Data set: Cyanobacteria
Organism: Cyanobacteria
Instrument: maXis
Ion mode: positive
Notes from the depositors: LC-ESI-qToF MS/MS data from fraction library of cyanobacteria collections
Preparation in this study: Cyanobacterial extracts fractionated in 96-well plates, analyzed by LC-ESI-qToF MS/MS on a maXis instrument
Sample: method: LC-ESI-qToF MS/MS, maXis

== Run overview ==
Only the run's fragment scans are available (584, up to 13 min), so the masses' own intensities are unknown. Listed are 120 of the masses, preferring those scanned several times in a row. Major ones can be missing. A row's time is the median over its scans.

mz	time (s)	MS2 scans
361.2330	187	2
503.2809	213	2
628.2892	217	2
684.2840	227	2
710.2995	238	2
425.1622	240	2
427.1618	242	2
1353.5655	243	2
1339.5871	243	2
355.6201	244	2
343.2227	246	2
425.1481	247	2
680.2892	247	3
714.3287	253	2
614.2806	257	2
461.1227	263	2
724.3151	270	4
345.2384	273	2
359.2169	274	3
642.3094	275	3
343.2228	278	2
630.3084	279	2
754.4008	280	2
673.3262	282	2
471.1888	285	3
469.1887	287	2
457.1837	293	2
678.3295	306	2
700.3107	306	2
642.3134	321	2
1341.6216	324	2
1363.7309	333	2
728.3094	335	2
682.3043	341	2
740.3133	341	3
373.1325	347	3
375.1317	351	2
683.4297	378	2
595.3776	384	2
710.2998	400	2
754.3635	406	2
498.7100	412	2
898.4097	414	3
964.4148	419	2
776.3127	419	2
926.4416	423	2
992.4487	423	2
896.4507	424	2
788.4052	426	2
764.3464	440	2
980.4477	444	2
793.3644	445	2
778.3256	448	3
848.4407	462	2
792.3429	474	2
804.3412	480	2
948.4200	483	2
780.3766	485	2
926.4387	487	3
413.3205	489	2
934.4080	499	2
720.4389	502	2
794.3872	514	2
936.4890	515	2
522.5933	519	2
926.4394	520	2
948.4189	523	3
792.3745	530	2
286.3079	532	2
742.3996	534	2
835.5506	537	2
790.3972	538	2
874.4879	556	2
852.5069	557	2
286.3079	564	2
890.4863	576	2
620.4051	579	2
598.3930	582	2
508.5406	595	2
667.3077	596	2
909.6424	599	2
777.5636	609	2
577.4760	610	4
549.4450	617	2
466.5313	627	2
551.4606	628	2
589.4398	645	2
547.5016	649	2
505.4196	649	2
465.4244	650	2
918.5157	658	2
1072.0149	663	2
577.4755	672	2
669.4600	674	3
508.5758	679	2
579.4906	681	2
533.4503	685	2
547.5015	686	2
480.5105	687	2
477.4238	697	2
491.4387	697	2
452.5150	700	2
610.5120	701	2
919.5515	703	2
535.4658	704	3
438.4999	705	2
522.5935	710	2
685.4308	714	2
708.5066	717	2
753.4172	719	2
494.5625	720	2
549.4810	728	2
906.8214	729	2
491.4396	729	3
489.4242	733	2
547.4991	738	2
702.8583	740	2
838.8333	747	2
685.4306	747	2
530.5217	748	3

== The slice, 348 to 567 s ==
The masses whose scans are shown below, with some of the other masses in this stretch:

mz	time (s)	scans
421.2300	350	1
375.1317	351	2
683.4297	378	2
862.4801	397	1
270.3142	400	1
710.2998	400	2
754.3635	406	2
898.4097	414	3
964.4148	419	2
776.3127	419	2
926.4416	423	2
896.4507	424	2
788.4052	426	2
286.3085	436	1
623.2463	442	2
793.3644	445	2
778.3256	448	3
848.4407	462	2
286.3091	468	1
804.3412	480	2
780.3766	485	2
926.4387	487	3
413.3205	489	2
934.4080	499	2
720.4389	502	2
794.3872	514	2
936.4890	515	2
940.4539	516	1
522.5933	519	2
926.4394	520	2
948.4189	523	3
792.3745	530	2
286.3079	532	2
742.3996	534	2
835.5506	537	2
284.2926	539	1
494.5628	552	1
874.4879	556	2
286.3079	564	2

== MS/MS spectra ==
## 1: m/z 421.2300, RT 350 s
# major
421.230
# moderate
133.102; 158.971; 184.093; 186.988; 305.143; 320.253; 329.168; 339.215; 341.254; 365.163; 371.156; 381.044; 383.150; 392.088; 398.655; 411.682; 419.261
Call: Tentative composition C18H39NaO7P+. A better scan would help confirm this.

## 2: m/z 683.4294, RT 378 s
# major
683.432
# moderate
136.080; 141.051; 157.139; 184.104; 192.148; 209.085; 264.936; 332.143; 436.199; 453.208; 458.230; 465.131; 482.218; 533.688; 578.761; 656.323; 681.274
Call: Tentative composition C35H64NaO11+. This ion alone may not settle the call.

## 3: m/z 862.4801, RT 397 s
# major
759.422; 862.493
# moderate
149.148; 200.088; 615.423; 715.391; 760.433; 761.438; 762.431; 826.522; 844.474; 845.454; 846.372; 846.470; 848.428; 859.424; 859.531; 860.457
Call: Likely Apratoxin A, CCC(C)C1C(=O)N2CCCC2C(=O)OC(C(C)(C)C)CC(C)CC(O)C(C)C2=NC(C=C(C)C(=O)NC(Cc3ccc(OC)cc3)C(=O)N(C)C(C)C(=O)N1C)CS2 or a close isomer (C45H69N5O8S, [M+Na]+). This ion alone may not settle the call. Confidence 0.70.
Annotated peaks:
  844.474 C45H67N5NaO7S+ (loss of H2O)
  845.454 C45H66N4NaO8S+ (loss of NH3)

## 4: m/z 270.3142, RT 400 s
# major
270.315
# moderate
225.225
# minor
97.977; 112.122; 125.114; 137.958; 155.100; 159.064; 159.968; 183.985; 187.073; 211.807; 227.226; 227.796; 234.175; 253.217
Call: Tentative composition C18H40N+. A better scan would help confirm this.

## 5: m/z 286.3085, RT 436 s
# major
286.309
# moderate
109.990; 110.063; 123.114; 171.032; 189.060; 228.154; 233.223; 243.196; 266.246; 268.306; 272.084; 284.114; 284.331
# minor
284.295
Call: Tentative composition C18H40NO+. A better scan would help confirm this.

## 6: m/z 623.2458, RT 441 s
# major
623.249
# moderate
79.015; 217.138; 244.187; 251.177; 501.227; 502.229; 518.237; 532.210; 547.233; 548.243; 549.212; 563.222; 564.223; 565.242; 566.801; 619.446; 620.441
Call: Tentative composition C32H40NaO11+. Confidence 0.57.
Annotated peaks:
  79.015 C3H4NaO+
  563.222 C30H36NaO9+ (loss of C2H4O2)
  623.249 C32H40NaO11+ (precursor)

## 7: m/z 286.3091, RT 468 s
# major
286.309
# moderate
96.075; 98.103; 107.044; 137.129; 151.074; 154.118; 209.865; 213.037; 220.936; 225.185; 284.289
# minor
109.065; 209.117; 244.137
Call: Composition C18H40NO+; not identified further. A better scan would help confirm this.

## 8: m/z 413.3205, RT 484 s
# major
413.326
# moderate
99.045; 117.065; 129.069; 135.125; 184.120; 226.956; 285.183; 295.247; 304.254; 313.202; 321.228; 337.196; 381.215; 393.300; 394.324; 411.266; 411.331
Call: Tentative composition C22H46NaO5+. This ion alone may not settle the call.

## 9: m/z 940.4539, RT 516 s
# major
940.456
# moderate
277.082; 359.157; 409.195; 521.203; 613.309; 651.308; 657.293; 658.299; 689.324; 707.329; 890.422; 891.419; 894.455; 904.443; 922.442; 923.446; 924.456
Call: Likely Hoiamide B, CCCC(C)C(O)C(C)C1OC(=O)C(C(C)O)NC(=O)C(C(C)CC)OC(=O)C(C)C(O)C(C(C)CC)NC(=O)C2(C)CSC(=N2)C2(C)CSC(=N2)c2csc(n2)CC(OC)C1C (C45H73N5O10S3, [M+H]+). Confidence 0.84.
Structure candidates for C45H73N5O10S3 [M+H]+, most likely first:
  Hoiamide B, CCCC(C)C(O)C(C)C1OC(=O)C(C(C)O)NC(=O)C(C(C)CC)OC(=O)C(C)C(O)C(C(C)CC)NC(=O)C2(C)CSC(=N2)C2(C)CSC(=N2)c2csc(n2)CC(OC)C1C 0.84
  something else 0.16
Annotated peaks:
  890.422 C44H68N5O8S3+
  894.455 C44H72N5O8S3+ (loss of CH2O2)
  904.443 C45H70N5O8S3+ (loss of 2 H2O)
  922.442 C45H72N5O9S3+ (loss of H2O)
  940.456 C45H74N5O10S3+ (precursor)

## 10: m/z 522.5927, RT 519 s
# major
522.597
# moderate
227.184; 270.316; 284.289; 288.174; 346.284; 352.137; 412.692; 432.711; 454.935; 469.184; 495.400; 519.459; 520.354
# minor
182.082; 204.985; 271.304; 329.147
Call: Tentative composition C36H76N+. A better scan would help confirm this.

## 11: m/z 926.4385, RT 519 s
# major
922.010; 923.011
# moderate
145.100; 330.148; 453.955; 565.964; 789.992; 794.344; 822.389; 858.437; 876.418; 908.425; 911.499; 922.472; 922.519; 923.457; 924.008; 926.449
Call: Tentative composition C44H72N5O10S3+. A better scan would help confirm this. Much of the strong signal is not assigned to this ion.

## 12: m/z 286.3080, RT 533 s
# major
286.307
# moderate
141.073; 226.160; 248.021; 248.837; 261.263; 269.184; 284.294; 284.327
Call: Tentative composition C18H40NO+. A better scan would help confirm this.

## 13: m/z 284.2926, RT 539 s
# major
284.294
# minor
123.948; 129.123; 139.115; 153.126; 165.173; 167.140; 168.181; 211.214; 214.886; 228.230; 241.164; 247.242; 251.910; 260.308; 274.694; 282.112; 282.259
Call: Tentative composition C18H38NO+. A better scan would help confirm this.

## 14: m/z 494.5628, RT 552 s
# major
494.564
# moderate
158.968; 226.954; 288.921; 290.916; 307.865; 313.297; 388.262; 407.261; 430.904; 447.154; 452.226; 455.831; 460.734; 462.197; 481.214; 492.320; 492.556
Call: Tentative composition C34H72N+. A better scan would help confirm this.

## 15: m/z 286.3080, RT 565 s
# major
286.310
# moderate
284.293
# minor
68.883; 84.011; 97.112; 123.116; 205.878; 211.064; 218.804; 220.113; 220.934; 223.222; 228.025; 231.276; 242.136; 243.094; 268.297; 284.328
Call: Composition C18H40NO+; not identified further. A better scan would help confirm this.

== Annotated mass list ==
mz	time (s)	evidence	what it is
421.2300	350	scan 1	tentatively C18H39NaO7P+
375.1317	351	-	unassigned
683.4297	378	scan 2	tentatively C35H64NaO11+, in a PEG-type series, so probably a contaminant
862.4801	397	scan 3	likely Apratoxin A or an isomer, C45H69N5O8S [M+Na]+
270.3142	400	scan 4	tentatively C18H40N+
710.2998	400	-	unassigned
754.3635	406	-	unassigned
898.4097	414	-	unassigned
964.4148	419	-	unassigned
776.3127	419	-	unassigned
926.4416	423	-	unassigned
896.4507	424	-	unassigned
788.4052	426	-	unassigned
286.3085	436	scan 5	tentatively C18H40NO+
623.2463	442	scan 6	tentatively C32H40NaO11+
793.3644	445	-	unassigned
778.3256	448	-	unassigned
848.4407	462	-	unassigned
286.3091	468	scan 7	probably C18H40NO+
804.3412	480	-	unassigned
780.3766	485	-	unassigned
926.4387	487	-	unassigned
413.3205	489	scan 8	tentatively C22H46NaO5+
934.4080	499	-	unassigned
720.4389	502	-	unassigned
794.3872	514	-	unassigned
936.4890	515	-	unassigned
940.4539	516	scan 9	likely Hoiamide B, C45H73N5O10S3 [M+H]+
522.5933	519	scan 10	tentatively C36H76N+
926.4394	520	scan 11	tentatively C44H72N5O10S3+ (the spectrum may be mixed)
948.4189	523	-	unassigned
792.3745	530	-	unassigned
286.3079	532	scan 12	tentatively C18H40NO+
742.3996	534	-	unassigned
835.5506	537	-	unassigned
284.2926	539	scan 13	tentatively C18H38NO+
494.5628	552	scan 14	tentatively C34H72N+
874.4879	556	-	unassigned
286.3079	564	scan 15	probably C18H40NO+